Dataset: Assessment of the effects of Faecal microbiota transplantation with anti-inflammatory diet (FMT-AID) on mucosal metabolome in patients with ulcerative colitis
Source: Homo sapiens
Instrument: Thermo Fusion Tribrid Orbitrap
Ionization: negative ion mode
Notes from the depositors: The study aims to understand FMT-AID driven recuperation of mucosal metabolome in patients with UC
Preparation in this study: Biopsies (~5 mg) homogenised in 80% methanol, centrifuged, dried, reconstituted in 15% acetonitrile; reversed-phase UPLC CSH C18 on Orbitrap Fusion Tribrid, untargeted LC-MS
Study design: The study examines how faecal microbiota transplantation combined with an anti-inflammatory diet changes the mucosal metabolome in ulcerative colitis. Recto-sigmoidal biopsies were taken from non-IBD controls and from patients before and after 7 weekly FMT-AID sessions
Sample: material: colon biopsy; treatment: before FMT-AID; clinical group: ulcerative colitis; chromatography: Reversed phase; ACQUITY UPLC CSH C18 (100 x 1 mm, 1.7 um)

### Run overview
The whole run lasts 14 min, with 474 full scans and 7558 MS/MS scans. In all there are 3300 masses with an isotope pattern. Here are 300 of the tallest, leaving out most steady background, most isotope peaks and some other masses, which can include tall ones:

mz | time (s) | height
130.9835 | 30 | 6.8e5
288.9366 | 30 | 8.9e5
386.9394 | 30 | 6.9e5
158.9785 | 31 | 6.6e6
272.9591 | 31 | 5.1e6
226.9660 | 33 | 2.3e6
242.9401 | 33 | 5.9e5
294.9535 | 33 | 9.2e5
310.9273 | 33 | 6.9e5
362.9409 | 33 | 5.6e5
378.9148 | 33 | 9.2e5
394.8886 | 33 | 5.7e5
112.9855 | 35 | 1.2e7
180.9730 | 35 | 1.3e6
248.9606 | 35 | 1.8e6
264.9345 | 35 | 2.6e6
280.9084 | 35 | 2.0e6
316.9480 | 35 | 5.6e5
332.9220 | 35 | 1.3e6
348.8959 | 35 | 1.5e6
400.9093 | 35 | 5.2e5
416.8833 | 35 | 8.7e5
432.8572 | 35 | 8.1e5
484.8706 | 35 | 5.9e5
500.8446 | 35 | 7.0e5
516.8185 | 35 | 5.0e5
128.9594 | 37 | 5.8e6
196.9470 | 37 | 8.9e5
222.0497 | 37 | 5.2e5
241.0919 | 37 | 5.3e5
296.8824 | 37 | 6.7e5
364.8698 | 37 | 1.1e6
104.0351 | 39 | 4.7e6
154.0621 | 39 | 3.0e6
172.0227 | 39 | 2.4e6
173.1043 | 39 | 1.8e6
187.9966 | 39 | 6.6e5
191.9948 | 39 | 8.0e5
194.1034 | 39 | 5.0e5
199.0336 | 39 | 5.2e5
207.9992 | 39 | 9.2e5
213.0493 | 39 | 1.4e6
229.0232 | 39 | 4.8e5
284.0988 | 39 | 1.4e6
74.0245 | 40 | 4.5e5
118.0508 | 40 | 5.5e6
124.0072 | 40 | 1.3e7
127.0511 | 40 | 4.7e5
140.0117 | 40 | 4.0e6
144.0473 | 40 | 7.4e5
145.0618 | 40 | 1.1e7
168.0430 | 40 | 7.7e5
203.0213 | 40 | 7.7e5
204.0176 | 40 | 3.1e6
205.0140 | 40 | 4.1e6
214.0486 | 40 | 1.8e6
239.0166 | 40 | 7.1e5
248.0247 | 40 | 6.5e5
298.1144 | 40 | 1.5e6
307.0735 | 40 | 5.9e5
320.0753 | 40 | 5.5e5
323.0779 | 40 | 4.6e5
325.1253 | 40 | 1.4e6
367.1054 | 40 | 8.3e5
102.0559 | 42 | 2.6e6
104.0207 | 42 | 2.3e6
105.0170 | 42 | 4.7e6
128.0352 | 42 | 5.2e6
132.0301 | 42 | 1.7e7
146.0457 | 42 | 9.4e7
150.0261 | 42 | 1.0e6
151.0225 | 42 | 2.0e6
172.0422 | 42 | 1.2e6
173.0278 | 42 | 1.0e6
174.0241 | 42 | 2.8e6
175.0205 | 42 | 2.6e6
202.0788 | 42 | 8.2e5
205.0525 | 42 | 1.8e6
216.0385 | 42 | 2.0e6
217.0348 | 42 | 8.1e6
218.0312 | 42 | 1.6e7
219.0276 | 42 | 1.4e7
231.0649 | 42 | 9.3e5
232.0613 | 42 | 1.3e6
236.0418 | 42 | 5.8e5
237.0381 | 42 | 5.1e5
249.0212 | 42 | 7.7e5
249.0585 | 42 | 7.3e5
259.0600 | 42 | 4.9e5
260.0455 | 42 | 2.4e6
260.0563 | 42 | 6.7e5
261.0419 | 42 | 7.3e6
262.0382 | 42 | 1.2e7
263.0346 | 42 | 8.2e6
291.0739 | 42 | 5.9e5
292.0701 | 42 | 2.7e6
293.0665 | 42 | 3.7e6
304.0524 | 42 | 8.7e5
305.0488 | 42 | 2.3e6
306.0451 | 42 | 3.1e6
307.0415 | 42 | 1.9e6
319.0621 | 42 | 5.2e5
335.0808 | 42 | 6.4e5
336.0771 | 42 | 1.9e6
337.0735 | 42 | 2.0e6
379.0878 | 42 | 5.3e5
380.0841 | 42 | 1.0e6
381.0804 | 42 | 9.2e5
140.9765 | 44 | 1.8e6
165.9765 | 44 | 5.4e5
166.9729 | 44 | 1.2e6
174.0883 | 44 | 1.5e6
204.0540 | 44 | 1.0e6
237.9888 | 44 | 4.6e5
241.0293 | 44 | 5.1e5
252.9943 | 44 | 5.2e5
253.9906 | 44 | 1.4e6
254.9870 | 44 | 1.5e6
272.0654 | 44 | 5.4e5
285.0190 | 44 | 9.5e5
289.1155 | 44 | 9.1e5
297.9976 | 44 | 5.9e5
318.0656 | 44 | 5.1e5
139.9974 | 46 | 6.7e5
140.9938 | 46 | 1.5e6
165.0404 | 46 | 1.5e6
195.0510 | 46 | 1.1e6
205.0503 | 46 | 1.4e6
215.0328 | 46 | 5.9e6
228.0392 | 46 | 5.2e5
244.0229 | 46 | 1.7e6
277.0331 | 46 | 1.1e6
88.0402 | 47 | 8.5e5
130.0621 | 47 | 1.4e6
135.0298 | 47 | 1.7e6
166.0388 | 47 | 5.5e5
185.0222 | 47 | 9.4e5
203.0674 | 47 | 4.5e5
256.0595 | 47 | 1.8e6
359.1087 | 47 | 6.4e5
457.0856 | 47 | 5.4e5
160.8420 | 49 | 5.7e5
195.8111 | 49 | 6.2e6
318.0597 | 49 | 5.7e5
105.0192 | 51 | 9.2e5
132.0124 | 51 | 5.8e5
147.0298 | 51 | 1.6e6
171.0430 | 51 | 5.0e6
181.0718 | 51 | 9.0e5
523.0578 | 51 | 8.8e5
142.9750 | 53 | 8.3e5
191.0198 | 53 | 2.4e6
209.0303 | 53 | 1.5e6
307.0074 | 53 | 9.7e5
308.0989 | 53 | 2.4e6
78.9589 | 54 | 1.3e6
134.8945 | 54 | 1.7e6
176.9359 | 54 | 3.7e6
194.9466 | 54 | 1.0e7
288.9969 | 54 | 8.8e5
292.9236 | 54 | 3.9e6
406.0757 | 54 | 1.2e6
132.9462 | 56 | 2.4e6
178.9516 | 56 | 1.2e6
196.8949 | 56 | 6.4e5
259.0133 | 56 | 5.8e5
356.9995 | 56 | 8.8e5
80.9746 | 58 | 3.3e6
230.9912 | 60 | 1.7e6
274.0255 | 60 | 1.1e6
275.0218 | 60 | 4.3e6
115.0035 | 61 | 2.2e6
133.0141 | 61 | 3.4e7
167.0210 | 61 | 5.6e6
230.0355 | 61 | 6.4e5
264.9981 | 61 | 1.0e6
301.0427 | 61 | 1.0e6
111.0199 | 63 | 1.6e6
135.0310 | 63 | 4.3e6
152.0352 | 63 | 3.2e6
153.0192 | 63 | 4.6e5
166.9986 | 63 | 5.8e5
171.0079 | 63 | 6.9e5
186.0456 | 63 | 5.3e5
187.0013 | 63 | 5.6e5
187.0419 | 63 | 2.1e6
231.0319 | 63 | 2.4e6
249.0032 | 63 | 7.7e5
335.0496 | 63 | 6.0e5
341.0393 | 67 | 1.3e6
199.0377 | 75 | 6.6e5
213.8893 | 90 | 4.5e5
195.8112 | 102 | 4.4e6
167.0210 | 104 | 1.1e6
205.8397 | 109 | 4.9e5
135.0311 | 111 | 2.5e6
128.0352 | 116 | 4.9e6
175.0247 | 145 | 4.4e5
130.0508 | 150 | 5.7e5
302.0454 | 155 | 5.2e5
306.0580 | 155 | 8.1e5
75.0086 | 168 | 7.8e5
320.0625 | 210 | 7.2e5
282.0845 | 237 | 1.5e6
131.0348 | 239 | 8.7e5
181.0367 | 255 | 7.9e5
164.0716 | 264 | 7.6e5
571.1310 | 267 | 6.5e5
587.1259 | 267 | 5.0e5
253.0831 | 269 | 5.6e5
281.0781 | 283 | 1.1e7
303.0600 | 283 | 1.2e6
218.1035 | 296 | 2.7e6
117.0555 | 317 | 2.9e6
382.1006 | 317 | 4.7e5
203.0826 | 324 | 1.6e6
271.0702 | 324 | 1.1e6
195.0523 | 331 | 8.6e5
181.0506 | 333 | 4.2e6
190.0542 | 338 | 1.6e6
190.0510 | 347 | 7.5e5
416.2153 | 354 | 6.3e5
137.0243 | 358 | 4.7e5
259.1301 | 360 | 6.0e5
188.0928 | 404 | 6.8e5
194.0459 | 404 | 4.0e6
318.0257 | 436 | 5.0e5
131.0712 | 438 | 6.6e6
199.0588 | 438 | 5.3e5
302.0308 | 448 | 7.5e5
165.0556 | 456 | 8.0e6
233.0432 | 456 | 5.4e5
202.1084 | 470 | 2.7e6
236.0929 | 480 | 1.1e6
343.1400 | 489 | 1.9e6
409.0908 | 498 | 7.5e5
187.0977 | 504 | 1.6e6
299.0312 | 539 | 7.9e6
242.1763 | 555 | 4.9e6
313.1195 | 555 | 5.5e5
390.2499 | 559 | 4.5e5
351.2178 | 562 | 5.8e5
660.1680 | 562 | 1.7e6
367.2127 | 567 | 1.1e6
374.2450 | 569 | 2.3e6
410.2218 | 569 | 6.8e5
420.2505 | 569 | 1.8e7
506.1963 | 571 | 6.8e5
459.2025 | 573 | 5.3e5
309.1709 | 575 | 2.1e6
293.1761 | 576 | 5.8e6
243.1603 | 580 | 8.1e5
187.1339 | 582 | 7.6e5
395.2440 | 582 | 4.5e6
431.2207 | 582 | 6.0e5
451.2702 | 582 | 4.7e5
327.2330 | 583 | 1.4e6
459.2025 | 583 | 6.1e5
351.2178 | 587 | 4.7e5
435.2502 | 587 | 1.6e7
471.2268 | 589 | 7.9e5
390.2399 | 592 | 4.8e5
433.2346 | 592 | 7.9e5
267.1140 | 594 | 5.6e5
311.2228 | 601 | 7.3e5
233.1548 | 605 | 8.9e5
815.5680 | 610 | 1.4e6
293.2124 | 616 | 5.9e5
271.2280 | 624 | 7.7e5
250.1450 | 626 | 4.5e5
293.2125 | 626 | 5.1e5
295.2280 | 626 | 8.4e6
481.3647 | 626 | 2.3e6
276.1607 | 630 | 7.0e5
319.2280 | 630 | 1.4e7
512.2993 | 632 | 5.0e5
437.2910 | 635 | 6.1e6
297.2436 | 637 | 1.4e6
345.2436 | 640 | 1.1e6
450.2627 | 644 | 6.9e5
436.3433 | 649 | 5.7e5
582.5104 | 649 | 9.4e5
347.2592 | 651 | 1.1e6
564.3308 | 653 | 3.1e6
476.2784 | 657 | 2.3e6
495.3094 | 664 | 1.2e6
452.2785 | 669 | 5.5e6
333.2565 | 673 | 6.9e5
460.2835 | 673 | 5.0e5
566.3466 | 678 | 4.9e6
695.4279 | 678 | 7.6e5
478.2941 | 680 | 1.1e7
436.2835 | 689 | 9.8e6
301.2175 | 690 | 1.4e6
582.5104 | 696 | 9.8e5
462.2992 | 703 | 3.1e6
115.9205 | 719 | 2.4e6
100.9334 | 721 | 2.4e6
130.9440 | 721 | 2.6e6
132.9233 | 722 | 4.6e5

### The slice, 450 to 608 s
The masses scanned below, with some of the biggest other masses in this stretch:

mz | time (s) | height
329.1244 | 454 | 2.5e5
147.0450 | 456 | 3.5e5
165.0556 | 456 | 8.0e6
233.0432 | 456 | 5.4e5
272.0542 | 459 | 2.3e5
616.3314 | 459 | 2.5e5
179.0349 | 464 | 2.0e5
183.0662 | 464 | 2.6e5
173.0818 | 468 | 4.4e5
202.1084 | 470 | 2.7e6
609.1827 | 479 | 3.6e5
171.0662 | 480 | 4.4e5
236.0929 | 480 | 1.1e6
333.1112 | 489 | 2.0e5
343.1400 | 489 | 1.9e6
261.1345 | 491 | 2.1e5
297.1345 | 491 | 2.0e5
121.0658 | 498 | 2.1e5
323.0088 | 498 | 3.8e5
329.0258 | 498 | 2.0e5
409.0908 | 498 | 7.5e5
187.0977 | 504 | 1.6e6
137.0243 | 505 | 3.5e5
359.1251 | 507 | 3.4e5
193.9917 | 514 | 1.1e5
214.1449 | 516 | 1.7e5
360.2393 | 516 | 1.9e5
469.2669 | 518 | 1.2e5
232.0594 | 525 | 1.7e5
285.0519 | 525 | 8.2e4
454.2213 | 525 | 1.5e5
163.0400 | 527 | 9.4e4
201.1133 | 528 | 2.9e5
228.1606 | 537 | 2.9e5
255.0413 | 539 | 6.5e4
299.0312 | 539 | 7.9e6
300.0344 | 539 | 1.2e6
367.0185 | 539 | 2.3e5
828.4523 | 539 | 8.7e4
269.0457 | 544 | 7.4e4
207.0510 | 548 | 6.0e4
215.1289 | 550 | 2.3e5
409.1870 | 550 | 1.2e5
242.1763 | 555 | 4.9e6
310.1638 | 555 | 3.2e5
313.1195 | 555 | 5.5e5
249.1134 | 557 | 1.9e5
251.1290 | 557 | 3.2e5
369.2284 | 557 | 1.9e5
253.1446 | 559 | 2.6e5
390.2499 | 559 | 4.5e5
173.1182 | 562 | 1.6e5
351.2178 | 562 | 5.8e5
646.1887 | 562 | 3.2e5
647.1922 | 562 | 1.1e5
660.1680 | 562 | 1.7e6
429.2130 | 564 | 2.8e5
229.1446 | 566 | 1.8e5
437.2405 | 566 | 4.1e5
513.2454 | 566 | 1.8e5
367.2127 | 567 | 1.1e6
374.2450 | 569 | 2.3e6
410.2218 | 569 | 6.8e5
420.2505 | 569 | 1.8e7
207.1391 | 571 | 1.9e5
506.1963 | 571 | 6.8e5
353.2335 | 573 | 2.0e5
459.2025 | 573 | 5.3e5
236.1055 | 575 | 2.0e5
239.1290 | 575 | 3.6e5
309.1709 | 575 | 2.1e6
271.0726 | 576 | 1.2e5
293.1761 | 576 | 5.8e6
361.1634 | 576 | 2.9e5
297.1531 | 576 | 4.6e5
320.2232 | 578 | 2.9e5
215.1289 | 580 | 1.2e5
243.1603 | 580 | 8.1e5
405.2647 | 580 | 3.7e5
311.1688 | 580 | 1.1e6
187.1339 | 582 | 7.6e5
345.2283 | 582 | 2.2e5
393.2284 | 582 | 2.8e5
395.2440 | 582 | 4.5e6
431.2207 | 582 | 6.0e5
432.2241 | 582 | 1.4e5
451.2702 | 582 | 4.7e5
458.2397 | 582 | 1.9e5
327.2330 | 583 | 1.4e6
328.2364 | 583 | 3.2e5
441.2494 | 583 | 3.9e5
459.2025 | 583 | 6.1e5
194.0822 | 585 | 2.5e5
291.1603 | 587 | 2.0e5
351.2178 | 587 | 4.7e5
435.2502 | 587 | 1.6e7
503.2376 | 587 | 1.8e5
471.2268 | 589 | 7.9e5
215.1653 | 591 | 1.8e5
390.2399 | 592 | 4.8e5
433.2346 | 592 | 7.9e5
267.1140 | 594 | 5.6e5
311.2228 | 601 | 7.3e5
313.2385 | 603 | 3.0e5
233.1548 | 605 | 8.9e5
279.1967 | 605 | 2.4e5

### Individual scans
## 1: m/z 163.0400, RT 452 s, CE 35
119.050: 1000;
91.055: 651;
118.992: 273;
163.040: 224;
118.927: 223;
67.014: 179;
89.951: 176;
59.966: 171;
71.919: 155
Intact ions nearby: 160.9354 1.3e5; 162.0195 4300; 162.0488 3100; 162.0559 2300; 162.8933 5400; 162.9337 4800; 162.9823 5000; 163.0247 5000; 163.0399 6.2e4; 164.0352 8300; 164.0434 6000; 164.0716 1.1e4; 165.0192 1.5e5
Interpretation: Likely Phenylpyruvic acid, O=C(O)C(=O)Cc1ccccc1 (C9H8O3, [M-H]-). A better scan would help confirm this. Confidence 0.81.
Annotated peaks: 163.040: C9H7O3- (precursor); 119.050: C8H7O- (CO2 lost); 91.055: C7H7- from *Cc1ccccc1
Ranked candidates for C9H8O3 [M-H]-: Phenylpyruvic acid, O=C(O)C(=O)Cc1ccccc1 (81%); none of these (19%)

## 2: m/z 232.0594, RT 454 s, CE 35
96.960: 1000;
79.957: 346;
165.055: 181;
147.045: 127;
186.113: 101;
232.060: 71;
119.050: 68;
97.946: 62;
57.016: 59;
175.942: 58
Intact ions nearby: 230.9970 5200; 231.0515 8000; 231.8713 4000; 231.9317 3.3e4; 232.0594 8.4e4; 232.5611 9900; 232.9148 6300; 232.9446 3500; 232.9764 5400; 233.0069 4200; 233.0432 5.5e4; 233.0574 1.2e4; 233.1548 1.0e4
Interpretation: Reads as inorganic or metal-containing ion. A better scan would help confirm this. Confidence 0.78.

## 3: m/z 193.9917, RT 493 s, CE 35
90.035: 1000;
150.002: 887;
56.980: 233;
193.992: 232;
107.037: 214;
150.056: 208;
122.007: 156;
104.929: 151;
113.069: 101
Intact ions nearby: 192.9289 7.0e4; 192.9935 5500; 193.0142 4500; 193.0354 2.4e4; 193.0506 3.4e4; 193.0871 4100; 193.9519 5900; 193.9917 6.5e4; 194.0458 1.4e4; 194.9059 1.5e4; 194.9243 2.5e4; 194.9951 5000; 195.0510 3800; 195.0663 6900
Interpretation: C8H4NO3S-; most likely C8H5NO3S as [M-H]-. No structure assigned. Confidence 0.98.
Annotated peaks: 193.992: C8H4NO3S- (precursor); 150.002: C7H4NOS- (CO2 lost); 122.007: C6H4NS- (C2O3 lost); 90.035: C6H4N- (C2O3S lost); 56.980: C2HS- (C6H3NO3 lost)

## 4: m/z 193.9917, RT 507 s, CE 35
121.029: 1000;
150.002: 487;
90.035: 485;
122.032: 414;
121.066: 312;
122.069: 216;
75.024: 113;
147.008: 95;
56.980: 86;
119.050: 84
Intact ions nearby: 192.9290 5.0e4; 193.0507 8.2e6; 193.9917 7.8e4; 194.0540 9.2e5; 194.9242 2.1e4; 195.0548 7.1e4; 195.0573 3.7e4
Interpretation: The ion is C8H4NO3S-. A better scan would help confirm this. Much of the strong signal is not assigned to this ion. The spectrum may be mixed.

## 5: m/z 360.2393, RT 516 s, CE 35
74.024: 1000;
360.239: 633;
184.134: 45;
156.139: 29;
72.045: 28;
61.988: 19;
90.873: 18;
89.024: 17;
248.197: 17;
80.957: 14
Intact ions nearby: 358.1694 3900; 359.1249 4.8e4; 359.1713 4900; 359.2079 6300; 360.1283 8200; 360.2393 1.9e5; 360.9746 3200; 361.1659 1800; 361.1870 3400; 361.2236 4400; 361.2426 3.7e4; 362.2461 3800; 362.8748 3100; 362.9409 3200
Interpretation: C18H34NO6-; most likely C18H35NO6 as [M-H]-. No structure assigned. Confidence 0.97.
Annotated peaks: 360.239: C18H34NO6- (precursor); 184.134: C10H18NO2- (C8H16O4 lost); 74.024: C2H4NO2-
Ranked candidates for C18H35NO6 [M-H]-: O=C(O)CNC(=O)CCCCCCCC(O)C(O)CCCCCCO (in silico) (15%); none of these (85%)

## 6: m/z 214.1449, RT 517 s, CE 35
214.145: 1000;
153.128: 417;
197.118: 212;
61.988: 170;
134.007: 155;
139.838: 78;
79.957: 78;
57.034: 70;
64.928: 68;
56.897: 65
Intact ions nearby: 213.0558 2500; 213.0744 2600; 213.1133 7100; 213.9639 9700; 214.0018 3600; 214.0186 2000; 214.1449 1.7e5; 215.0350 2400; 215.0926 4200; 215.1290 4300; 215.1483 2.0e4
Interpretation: The ion is C11H20NO3-. Confidence 0.99.
Annotated peaks: 214.145: C11H20NO3- (precursor); 197.118: C11H17O3- (NH3 lost); 153.128: C10H17O- (CH3NO2 lost); 57.034: C3H5O- (C8H15NO2 lost)

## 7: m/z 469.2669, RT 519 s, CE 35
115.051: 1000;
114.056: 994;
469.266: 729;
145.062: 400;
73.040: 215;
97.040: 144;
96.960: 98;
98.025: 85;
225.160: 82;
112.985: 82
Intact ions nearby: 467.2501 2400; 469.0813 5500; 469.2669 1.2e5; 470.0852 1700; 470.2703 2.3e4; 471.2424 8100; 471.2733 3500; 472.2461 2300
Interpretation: C22H37N4O7-; most likely C22H38N4O7 as [M-H]-. No structure assigned. Confidence 0.94.
Annotated peaks: 469.266: C22H37N4O7- (precursor); 225.160: C12H21N2O2-; 145.062: C5H9N2O3-; 115.051: C4H7N2O2-; 114.056: C5H8NO2-; 98.025: C4H4NO2-; 97.040: C4H5N2O-; 73.040: C2H5N2O-

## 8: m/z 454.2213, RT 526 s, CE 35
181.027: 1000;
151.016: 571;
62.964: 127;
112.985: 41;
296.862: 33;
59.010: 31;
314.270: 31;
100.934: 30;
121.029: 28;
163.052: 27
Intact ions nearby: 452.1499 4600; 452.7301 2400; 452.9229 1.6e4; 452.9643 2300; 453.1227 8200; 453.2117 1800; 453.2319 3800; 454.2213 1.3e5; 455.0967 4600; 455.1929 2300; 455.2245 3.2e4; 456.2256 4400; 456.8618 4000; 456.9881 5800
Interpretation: Precursor ion composition C19H37NO9P-; no structure assigned.
Annotated peaks: 181.027: C5H10O5P-; 151.016: C4H8O4P-

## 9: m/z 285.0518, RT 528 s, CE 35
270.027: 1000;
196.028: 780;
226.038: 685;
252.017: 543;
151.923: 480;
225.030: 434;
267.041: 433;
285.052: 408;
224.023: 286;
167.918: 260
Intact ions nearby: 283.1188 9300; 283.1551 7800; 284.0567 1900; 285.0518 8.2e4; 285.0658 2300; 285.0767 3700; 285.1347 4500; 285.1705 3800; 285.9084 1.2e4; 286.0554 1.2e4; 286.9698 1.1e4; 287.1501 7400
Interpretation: Best ion formula, uncertain: C14H9N2O5-. Confidence 0.51.

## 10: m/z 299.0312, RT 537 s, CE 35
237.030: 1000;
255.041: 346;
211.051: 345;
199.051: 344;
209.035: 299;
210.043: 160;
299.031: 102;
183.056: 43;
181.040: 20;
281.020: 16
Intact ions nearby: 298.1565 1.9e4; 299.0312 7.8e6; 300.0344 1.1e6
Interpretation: [M-H]- of C14H8N2O6; best candidate, uncertain: Cinnabarinic acid, Nc1c(C(=O)O)c2nc3c(C(=O)O)cccc3oc-2cc1=O. Confidence 0.51.
Annotated peaks: 299.031: C14H7N2O6- (precursor); 255.041: C13H7N2O4- (CO2 lost); 211.051: C12H7N2O2- (C2O4 lost); 199.051: C11H7N2O2- (C3O4 lost); 183.056: C11H7N2O- (C3O5 lost)
Ranked candidates for C14H8N2O6 [M-H]-: Cinnabarinic acid, Nc1c(C(=O)O)c2nc3c(C(=O)O)cccc3oc-2cc1=O (51%); none of these (49%)

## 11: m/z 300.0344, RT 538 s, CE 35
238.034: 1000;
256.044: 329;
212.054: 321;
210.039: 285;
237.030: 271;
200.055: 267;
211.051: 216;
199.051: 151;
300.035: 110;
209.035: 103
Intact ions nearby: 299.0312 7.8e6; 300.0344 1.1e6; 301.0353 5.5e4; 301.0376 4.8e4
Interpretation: The ion is C14H7N2O6-. The selected precursor is its M+1 isotope peak.

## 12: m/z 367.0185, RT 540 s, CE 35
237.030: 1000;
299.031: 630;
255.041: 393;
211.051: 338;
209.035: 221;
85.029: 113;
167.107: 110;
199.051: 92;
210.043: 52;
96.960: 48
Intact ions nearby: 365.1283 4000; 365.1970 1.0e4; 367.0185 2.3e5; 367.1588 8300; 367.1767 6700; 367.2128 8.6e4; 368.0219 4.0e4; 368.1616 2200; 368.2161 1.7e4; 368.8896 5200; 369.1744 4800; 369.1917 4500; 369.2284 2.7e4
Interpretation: Appears at about the same time as scan 10, and together they fit one molecule, C14H8N2O6, as [M-H]- there and [M-H+HCOONa]- here. The ion is then C15H8N2NaO8-.
Annotated peaks: 255.041: C13H7N2O4- (C2HNaO4 lost); 211.051: C12H7N2O2- (C3HNaO6 lost); 199.051: C11H7N2O2- (C4HNaO6 lost)

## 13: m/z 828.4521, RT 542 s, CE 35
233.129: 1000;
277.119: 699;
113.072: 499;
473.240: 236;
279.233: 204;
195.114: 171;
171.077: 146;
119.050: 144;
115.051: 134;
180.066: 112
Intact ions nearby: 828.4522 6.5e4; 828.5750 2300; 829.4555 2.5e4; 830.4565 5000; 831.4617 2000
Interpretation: No annotation.

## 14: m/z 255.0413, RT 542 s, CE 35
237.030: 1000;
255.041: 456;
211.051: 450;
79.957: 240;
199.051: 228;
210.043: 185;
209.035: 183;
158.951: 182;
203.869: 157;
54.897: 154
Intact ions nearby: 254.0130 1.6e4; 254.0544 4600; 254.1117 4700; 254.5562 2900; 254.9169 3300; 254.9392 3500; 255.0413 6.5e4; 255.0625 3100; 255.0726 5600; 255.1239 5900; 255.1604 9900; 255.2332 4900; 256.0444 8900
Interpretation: Appears at about the same time as scan 10, which has this ion among its fragments, so it may be a piece broken off in the ion source. From this scan alone: The ion is C13H7N2O4-. Confidence 1.00.
Annotated peaks: 255.041: C13H7N2O4- (precursor); 211.051: C12H7N2O2- (CO2 lost); 199.051: C11H7N2O2- (C2O2 lost)

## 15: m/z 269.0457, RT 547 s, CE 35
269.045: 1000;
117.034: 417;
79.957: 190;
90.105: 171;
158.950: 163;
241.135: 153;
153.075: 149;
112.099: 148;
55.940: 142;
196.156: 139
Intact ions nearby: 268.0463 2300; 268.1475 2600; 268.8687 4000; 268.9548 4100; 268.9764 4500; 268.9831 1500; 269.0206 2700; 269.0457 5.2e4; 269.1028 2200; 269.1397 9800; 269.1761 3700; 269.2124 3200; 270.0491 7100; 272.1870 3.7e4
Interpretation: C15H9O5-; most likely C15H10O5 as [M-H]-. No structure assigned. Much of the strong signal is not assigned to this ion.

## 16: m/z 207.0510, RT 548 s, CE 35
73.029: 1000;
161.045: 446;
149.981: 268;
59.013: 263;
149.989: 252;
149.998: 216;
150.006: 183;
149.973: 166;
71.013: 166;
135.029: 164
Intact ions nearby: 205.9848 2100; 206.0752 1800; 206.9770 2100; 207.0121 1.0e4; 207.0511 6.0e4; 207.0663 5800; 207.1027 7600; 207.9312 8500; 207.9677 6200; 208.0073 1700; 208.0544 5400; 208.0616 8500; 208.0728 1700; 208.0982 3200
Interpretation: The ion is C7H11O7-. A better scan would help confirm this. Confidence 0.98.
Annotated peaks: 161.045: C6H9O5- (CH2O2 lost); 135.029: C4H7O5- (C3H4O2 lost); 73.029: C3H5O2- (C4H6O5 lost); 71.013: C3H3O2- (C4H8O5 lost); 59.013: C2H3O2- (C5H8O5 lost)

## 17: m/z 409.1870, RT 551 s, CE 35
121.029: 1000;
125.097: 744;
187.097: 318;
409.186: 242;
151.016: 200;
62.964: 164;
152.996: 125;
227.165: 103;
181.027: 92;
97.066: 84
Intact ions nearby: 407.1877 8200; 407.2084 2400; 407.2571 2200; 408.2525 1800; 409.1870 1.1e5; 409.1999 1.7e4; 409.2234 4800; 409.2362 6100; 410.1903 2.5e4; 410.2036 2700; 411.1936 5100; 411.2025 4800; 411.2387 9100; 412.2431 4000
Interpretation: Best ion formula, uncertain: C21H29O8-. Confidence 0.65.
Annotated peaks: 409.186: C21H29O8- (precursor); 227.165: C13H23O3- (C8H6O5 lost); 187.097: C9H15O4-; 125.097: C8H13O-; 121.029: C7H5O2-; 97.066: C6H9O-

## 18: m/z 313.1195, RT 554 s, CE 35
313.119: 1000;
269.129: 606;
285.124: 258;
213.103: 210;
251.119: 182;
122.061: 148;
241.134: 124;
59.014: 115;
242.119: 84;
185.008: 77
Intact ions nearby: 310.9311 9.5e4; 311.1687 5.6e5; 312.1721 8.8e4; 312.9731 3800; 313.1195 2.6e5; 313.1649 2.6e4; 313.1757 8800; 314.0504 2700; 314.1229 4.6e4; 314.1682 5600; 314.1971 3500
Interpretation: C17H17N2O4-; most likely C17H18N2O4 as [M-H]-. No structure assigned. Confidence 0.97.
Annotated peaks: 313.119: C17H17N2O4- (precursor); 285.124: C16H17N2O3- (CO lost); 269.129: C16H17N2O2- (CO2 lost); 251.119: C16H15N2O- (CH2O3 lost); 242.119: C15H16NO2- (C2HNO2 lost); 241.134: C15H17N2O- (C2O3 lost); 213.103: C13H13N2O- (C4H4O3 lost); 122.061: C7H8NO- (C10H9NO3 lost); 59.014: C2H3O2-
Ranked candidates for C17H18N2O4 [M-H]-: C=CC1=C(C)C(=O)NC1=Cc1[nH]c(C=O)c(CCC(=O)O)c1C (29%); C=CC1=C(C)C(=Cc2[nH]c(C=O)c(CCC(=O)O)c2C)NC1=O (15%); none of these (56%)

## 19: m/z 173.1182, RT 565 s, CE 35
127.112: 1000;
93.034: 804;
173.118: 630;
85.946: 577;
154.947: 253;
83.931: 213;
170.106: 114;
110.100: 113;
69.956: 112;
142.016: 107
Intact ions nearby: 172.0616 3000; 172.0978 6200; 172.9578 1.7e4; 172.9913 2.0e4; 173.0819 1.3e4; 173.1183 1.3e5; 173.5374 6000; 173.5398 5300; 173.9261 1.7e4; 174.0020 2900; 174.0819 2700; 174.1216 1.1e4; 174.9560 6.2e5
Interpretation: The ion is C9H17O3-. Confidence 0.99.
Annotated peaks: 173.118: C9H17O3- (precursor); 127.112: C8H15O- (CH2O2 lost); 93.034: C6H5O-

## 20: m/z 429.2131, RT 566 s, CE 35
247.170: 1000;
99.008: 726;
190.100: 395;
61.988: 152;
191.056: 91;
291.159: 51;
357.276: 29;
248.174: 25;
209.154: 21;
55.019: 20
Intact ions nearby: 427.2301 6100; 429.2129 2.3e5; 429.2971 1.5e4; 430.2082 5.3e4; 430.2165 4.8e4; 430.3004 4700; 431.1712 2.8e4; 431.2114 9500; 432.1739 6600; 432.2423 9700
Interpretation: Best ion formula, uncertain: C21H33O9-. Confidence 0.83.
Annotated peaks: 291.159: C17H23O4- (C4H10O5 lost); 247.170: C16H23O2- (C5H10O7 lost); 191.056: C7H11O6-; 190.100: C12H14O2-•; 99.008: C4H3O3-

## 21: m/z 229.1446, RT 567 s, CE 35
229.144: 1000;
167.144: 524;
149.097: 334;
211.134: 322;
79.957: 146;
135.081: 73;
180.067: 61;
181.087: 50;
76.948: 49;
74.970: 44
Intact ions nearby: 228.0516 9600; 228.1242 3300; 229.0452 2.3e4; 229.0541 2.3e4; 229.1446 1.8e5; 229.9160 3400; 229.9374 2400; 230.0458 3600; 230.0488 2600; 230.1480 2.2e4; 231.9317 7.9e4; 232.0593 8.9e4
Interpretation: The ion is C12H21O4-. Confidence 1.00.
Annotated peaks: 229.144: C12H21O4- (precursor); 211.134: C12H19O3- (H2O lost); 181.087: C10H13O3-; 167.144: C11H19O- (CH2O3 lost); 149.097: C10H13O-; 135.081: C9H11O-

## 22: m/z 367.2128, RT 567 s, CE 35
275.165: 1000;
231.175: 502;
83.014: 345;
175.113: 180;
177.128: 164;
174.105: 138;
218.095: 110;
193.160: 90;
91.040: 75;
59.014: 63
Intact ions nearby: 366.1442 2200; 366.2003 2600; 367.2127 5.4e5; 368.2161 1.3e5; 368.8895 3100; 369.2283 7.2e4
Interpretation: The ion is C20H31O6-. Confidence 1.00. Class: Prenol lipids.
Annotated peaks: 275.165: C17H23O3- (C3H8O3 lost); 231.175: C16H23O- (C4H8O5 lost); 218.095: C13H14O3-•; 193.160: C13H21O- (C7H10O5 lost); 177.128: C12H17O- (C8H14O5 lost); 175.113: C12H15O- (C8H16O5 lost); 174.105: C12H14O-•; 91.040: C3H7O3-; 83.014: C4H3O2-; 59.014: C2H3O2-

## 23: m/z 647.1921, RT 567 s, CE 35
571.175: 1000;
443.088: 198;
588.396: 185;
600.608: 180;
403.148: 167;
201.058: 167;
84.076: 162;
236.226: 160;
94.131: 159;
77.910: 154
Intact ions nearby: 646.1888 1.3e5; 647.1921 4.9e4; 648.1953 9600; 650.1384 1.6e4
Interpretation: Tentative formulas, best first: C19H40N2O20P- 0.14.

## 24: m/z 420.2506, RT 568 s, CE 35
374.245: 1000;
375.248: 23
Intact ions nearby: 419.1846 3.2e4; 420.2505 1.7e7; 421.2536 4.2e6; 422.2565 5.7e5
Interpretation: The ion is C22H34N3O5-. Confidence 0.98. Class: Benzene and substituted derivatives.
Annotated peaks: 374.245: C21H32N3O3- (CH2O2 lost)

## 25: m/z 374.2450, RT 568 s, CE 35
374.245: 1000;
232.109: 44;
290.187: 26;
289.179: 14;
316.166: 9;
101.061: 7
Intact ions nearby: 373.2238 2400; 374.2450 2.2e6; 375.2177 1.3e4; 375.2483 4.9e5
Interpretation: Appears at about the same time as scan 24, and together they fit one molecule, C21H33N3O3, as [M+HCOO]- there and [M-H]- here. That would make the ion C21H32N3O3-.
Annotated peaks: 374.245: C21H32N3O3- (precursor); 316.166: C17H22N3O3- (C4H10 lost); 290.187: C16H24N3O2- (C5H8O lost); 289.179: C18H25O3- (C3H7N3 lost); 232.109: C12H14N3O2- (C9H18O lost); 101.061: C5H9O2-

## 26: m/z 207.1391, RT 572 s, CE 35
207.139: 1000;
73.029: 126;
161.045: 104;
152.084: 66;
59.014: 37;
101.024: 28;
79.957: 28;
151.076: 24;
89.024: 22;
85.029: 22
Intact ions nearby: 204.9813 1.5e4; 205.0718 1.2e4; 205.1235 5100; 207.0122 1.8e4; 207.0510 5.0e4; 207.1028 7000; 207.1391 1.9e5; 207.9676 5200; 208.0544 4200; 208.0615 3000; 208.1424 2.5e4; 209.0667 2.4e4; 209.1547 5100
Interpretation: C13H19O2-; most likely C13H20O2 as [M-H]-. No structure assigned. Confidence 0.97.
Annotated peaks: 207.139: C13H19O2- (precursor); 152.084: C9H12O2-•; 151.076: C9H11O2- (C4H8 lost); 85.029: C4H5O2- (C9H14 lost); 73.029: C3H5O2- (C10H14 lost); 59.014: C2H3O2- (C11H16 lost)

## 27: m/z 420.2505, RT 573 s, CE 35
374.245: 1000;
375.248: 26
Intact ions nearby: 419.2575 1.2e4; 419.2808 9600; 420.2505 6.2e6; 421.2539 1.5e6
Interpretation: The ion is C22H34N3O5-. Confidence 0.98.
Annotated peaks: 374.245: C21H32N3O3- (CH2O2 lost)

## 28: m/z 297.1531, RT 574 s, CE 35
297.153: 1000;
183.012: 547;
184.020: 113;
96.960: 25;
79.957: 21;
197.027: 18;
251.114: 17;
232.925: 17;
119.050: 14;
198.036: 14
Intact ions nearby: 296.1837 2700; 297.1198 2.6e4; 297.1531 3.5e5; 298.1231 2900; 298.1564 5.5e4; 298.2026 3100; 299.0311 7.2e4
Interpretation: The ion is C16H25O3S-. Confidence 1.00.
Annotated peaks: 297.153: C16H25O3S- (precursor); 184.020: C8H8O3S-•; 183.012: C8H7O3S- (C8H18 lost)

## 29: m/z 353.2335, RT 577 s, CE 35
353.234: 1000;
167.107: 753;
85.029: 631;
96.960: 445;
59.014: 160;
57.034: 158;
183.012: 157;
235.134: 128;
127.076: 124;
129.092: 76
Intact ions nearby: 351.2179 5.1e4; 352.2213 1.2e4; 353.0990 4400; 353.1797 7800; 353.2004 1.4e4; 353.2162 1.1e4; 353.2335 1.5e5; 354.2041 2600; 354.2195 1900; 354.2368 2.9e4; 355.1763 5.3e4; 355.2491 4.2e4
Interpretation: The ion is C20H33O5-. Confidence 0.99.
Annotated peaks: 353.234: C20H33O5- (precursor); 235.134: C14H19O3- (C6H14O2 lost); 167.107: C10H15O2- (C10H18O3 lost); 129.092: C7H13O2-; 127.076: C7H11O2-; 85.029: C4H5O2-; 59.014: C2H3O2-; 57.034: C3H5O-

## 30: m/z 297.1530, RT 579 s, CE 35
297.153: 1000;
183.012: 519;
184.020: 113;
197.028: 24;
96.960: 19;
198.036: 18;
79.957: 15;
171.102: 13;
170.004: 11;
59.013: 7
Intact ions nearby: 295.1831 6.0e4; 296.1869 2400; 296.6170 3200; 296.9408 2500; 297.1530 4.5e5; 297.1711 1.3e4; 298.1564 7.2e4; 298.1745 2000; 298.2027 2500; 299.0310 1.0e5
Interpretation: C16H25O3S-; most likely C16H26O3S as [M-H]-. No structure assigned. Confidence 0.98. Class: Benzene and substituted derivatives.
Annotated peaks: 297.153: C16H25O3S- (precursor); 197.028: C9H9O3S- (C7H16 lost); 184.020: C8H8O3S-•; 183.012: C8H7O3S- (C8H18 lost)
Ranked candidates for C16H26O3S [M-H]-: 4-decan-3-ylbenzenesulfonic acid, CCCCCCCC(CC)c1ccc(S(=O)(=O)O)cc1 (4%); C10-LAS, CCCCCCC(CCC)c1ccc(S(=O)(=O)O)cc1 (4%); 4-decan-2-ylbenzenesulfonic acid, CCCCCCCCC(C)c1ccc(S(=O)(=O)O)cc1 (3%); none of these (89%)

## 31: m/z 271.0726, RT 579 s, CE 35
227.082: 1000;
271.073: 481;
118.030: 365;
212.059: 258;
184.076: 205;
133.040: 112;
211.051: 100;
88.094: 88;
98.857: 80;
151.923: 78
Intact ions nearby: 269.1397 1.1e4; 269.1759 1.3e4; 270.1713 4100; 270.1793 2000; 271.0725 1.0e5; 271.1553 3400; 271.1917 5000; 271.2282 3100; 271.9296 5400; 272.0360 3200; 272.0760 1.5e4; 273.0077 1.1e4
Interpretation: Best ion formula, uncertain: C14H11N2O4-. Confidence 0.76.
Annotated peaks: 271.073: C14H11N2O4- (precursor); 227.082: C13H11N2O2- (CO2 lost); 212.059: C12H8N2O2-•; 211.051: C12H7N2O2- (C2H4O2 lost); 184.076: C12H10NO- (C2HNO3 lost); 133.040: C7H5N2O- (C7H6O3 lost); 118.030: C7H4NO- (C7H7NO3 lost)

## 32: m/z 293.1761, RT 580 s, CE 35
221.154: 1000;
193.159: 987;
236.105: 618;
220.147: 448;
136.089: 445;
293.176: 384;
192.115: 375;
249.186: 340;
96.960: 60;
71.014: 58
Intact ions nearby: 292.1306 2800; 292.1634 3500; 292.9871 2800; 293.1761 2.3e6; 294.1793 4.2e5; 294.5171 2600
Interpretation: The ion is best explained as C17H25O4-.
Annotated peaks: 293.176: C17H25O4- (precursor); 249.186: C16H25O2- (CO2 lost); 236.105: C13H16O4-•; 221.154: C14H21O2- (C3H4O2 lost); 220.147: C14H20O2-•; 193.159: C13H21O- (C4H4O3 lost); 192.115: C12H16O2-•; 136.089: C9H12O-•; 71.014: C3H3O2-

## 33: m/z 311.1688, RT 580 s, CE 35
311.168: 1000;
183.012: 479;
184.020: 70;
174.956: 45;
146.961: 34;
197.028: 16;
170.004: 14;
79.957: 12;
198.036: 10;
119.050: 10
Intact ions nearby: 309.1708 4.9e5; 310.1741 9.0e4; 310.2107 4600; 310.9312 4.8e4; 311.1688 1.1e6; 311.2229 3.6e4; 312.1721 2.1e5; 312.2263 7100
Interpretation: The ion is C17H27O3S-. Confidence 1.00.
Annotated peaks: 311.168: C17H27O3S- (precursor); 184.020: C8H8O3S-•; 183.012: C8H7O3S- (C9H20 lost)

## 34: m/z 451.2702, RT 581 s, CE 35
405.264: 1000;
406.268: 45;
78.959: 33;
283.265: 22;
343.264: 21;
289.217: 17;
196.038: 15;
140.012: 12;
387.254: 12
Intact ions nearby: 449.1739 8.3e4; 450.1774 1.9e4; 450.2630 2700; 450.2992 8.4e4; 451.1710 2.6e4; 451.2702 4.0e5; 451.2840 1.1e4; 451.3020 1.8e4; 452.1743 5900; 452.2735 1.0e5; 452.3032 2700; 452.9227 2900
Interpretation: The ion is C25H39O7-. Confidence 1.00.
Annotated peaks: 405.264: C24H37O5- (CH2O2 lost)

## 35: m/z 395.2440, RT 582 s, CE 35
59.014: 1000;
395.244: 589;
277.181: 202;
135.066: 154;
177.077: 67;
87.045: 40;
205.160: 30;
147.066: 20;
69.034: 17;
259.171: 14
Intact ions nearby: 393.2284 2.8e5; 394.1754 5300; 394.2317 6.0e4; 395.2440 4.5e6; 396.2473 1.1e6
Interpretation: The ion is C22H35O6-. Confidence 1.00.
Annotated peaks: 395.244: C22H35O6- (precursor); 277.181: C17H25O3- (C5H10O3 lost); 177.077: C7H13O5-; 135.066: C5H11O4-; 59.014: C2H3O2-

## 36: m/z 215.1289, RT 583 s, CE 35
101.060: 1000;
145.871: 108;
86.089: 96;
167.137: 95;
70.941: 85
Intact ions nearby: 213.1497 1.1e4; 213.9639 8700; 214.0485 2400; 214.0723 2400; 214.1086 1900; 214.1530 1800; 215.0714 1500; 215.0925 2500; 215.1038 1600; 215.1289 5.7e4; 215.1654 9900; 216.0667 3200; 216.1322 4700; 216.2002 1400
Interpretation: The ion is C11H19O4-. Confidence 0.98.
Annotated peaks: 101.060: C5H9O2- (C6H10O2 lost)

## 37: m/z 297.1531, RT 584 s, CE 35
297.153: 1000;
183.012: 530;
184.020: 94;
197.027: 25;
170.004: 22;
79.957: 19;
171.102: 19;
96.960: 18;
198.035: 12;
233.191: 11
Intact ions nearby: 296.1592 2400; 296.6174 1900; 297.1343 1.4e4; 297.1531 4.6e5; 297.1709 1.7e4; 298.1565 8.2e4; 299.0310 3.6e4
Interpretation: C16H25O3S-; most likely C16H26O3S as [M-H]-. No structure assigned. Confidence 0.98.
Annotated peaks: 297.153: C16H25O3S- (precursor); 197.027: C9H9O3S- (C7H16 lost); 184.020: C8H8O3S-•; 183.012: C8H7O3S- (C8H18 lost)
Ranked candidates for C16H26O3S [M-H]-: 4-decan-3-ylbenzenesulfonic acid, CCCCCCCC(CC)c1ccc(S(=O)(=O)O)cc1 (4%); C10-LAS, CCCCCCC(CCC)c1ccc(S(=O)(=O)O)cc1 (4%); 4-decan-2-ylbenzenesulfonic acid, CCCCCCCCC(C)c1ccc(S(=O)(=O)O)cc1 (3%); none of these (89%)

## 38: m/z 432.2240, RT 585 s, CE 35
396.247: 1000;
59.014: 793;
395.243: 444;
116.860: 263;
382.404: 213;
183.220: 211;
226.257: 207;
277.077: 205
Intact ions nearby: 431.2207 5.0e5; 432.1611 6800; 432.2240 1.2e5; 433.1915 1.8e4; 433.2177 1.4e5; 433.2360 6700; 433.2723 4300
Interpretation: Best ion formula, uncertain: C22H36ClO6-. The selected precursor is its M+1 isotope peak.

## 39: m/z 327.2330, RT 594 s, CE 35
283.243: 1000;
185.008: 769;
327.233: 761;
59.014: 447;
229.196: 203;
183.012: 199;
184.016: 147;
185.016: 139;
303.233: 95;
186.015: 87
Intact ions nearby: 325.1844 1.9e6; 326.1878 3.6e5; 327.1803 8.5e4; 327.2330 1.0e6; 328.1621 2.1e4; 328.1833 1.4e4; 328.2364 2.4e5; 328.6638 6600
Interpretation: C22H31O2-; most likely C22H32O2 as [M-H]-. No structure assigned. Confidence 0.97.
Annotated peaks: 327.233: C22H31O2- (precursor); 283.243: C21H31- (CO2 lost); 229.196: C17H25- (C5H6O2 lost); 59.014: C2H3O2-

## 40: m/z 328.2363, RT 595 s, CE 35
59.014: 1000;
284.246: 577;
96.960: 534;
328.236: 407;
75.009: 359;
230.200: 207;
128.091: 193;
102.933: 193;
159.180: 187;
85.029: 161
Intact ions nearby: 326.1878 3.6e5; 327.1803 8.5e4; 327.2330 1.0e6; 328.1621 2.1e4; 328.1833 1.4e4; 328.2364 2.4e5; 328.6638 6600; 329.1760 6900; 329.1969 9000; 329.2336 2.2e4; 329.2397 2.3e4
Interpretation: The ion is C22H31O2-. The selected precursor is its M+1 isotope peak.

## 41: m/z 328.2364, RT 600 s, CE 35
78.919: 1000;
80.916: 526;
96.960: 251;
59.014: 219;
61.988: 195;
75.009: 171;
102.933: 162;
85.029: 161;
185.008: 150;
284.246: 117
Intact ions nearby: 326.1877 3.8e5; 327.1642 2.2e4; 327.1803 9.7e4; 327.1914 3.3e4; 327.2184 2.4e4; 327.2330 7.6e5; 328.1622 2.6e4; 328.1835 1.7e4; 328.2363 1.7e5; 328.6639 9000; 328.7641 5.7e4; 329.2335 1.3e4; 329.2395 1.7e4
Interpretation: The ion is C22H31O2-. The selected precursor is its M+1 isotope peak.

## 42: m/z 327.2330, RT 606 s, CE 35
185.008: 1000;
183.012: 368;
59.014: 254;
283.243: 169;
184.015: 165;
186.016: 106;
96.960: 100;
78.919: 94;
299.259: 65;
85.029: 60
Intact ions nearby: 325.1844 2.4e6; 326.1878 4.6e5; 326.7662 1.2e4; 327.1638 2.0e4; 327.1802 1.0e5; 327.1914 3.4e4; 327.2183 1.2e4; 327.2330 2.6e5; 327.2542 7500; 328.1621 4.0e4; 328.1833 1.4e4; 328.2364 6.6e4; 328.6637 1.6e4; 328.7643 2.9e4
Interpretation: Best ion formula, uncertain: C22H31O2-.

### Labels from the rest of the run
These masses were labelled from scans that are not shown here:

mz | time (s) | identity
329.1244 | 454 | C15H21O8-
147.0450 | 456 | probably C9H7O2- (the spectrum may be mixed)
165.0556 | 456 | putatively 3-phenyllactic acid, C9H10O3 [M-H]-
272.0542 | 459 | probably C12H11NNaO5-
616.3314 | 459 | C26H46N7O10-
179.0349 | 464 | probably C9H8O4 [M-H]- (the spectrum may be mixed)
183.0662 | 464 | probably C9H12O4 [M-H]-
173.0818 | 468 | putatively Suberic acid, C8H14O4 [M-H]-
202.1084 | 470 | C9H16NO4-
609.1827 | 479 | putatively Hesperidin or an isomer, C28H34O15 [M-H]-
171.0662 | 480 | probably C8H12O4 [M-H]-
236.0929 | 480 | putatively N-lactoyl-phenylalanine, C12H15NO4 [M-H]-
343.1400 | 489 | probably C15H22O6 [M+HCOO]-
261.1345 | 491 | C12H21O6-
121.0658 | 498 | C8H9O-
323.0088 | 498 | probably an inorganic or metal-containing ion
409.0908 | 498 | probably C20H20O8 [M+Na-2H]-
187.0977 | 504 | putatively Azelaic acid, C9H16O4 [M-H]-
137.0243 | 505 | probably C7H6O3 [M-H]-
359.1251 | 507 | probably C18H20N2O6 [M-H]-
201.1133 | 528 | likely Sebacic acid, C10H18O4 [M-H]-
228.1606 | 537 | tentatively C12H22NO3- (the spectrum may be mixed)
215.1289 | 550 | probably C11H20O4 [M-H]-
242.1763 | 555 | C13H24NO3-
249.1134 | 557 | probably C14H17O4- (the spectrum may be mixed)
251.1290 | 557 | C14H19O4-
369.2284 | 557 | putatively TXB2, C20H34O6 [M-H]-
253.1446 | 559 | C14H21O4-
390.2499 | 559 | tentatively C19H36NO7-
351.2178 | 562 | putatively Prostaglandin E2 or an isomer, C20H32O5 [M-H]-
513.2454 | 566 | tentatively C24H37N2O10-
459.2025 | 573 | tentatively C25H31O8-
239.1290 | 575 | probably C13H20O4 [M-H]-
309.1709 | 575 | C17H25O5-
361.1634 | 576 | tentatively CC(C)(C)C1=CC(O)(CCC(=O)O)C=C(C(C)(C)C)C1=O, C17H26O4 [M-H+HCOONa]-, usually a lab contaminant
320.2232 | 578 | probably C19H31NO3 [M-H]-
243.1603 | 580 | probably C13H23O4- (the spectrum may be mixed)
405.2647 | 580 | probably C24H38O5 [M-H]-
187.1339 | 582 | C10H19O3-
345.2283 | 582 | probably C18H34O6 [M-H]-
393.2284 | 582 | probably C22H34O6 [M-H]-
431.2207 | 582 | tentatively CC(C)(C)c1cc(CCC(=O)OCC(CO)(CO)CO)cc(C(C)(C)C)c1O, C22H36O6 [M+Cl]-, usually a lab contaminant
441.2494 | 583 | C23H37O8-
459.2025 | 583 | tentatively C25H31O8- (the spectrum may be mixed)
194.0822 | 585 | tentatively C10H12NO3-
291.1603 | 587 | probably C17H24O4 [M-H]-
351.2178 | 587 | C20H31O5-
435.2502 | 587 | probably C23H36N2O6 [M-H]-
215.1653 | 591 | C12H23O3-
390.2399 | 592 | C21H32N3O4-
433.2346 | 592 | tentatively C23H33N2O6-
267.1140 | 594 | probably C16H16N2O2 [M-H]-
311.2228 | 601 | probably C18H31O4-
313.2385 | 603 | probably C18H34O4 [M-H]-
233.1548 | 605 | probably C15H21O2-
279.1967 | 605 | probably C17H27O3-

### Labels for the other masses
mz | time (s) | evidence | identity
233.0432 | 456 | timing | probably [M-H+HCOONa]- of the molecule that gives 165.0556 (putatively 3-phenyllactic acid)
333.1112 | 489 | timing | probably [M+Cl]- of the molecule that gives 343.1400 (C15H22O6)
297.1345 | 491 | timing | probably [M-H]- of the molecule that gives 343.1400 (C15H22O6)
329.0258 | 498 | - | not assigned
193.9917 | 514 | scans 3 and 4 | probably C8H5NO3S [M-H]-
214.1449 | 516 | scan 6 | C11H20NO3-
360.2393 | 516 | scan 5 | probably C18H35NO6 [M-H]-
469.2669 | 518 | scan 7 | probably C22H38N4O7 [M-H]-
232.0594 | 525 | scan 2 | probably an inorganic or metal-containing ion
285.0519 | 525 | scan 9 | tentatively C14H9N2O5-
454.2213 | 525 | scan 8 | C19H37NO9P-
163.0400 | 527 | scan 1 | likely Phenylpyruvic acid, C9H8O3 [M-H]-
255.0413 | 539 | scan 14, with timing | C13H7N2O4-, probably an in-source fragment of the molecule that gives 299.0312 (tentatively Cinnabarinic acid)
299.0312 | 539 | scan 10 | tentatively Cinnabarinic acid, C14H8N2O6 [M-H]-
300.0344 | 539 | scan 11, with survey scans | probably an isotope peak of 299.0312
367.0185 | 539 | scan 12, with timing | probably [M-H+HCOONa]- of the molecule that gives 299.0312 (tentatively Cinnabarinic acid)
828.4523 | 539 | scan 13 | not assigned
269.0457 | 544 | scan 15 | probably C15H10O5 [M-H]- (the spectrum may be mixed)
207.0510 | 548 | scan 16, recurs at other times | probably C7H11O7- (perhaps background, or a peak's tail)
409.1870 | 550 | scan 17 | tentatively C21H29O8-
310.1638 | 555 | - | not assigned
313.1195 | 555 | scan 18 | probably C17H18N2O4 [M-H]-
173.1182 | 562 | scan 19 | C9H17O3-
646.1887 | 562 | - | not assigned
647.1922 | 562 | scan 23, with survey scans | probably an isotope peak of 646.1887
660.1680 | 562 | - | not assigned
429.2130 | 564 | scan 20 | tentatively C21H33O9-
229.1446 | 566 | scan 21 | C12H21O4-
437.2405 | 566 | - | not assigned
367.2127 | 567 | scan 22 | C20H31O6-
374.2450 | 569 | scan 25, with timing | probably [M-H]- of the molecule that gives 420.2505 (C21H33N3O3)
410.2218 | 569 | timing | probably [M+Cl]- of the molecule that gives 420.2505 (C21H33N3O3)
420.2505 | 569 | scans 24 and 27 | C22H34N3O5-, which with 374.2450 and 410.2218 fits [M+HCOO]- of C21H33N3O3
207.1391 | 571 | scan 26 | probably C13H20O2 [M-H]-
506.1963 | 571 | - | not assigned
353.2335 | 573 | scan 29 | C20H33O5-
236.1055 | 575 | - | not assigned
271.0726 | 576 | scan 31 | tentatively C14H11N2O4-
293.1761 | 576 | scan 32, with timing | probably [M-H]- of the molecule that gives 361.1634 (tentatively CC(C)(C)C1=CC(O)(CCC(=O)O)C=C(C(C)(C)C)C1=O), usually a lab contaminant
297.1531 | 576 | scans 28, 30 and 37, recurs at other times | probably C16H26O3S [M-H]- (perhaps background, or a peak's tail)
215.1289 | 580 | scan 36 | C11H19O4-
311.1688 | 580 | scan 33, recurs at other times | C17H27O3S- (perhaps background, or a peak's tail)
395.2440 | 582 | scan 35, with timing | probably [M-H]- of the molecule that gives 431.2207 (C22H36O6), usually a lab contaminant
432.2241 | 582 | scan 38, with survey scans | probably an isotope peak of 431.2207
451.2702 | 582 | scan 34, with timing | probably [M+HCOO]- of the molecule that gives 405.2647 (C24H38O5)
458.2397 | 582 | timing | probably [M+NO3]- of the molecule that gives 431.2207 (C22H36O6), usually a lab contaminant
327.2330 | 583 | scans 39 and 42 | probably C22H32O2 [M-H]-
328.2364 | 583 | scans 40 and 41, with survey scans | probably an isotope peak of 327.2330
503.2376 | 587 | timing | probably [M-H+HCOONa]- of the molecule that gives 435.2502 (C23H36N2O6)
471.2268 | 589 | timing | probably [M+Cl]- of the molecule that gives 435.2502 (C23H36N2O6)

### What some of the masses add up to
- At 456 s, 2 masses probably come from one molecule, putatively 3-phenyllactic acid (C9H10O3): 165.0556 [M-H]- and 233.0432 [M-H+HCOONa]-.
- At 489 s, 3 masses probably come from one molecule, C15H22O6: 343.1400 [M+HCOO]-, 297.1345 [M-H]- and 333.1112 [M+Cl]-.
- At 539 s, 3 masses probably come from one molecule, tentatively Cinnabarinic acid (C14H8N2O6): 299.0312 [M-H]-, 367.0185 [M-H+HCOONa]- and 255.0413 fragment.
- At 569 s, 3 masses probably come from one molecule, C21H33N3O3: 420.2505 [M+HCOO]-, 374.2450 [M-H]- and 410.2218 [M+Cl]-.
- At 576 s, 2 masses probably come from one molecule, tentatively CC(C)(C)C1=CC(O)(CCC(=O)O)C=C(C(C)(C)C)C1=O (C17H26O4), usually a lab contaminant: 361.1634 [M-H+HCOONa]- and 293.1761 [M-H]-.
- At 580 s, 2 masses probably come from one molecule, C24H38O5: 405.2647 [M-H]- and 451.2702 [M+HCOO]-.
- At 582 s, 3 masses probably come from one molecule, tentatively CC(C)(C)c1cc(CCC(=O)OCC(CO)(CO)CO)cc(C(C)(C)C)c1O (C22H36O6), usually a lab contaminant: 431.2207 [M+Cl]-, 395.2440 [M-H]- and 458.2397 [M+NO3]-.
- At 587 s, 3 masses probably come from one molecule, C23H36N2O6: 435.2502 [M-H]-, 471.2268 [M+Cl]- and 503.2376 [M-H+HCOONa]-.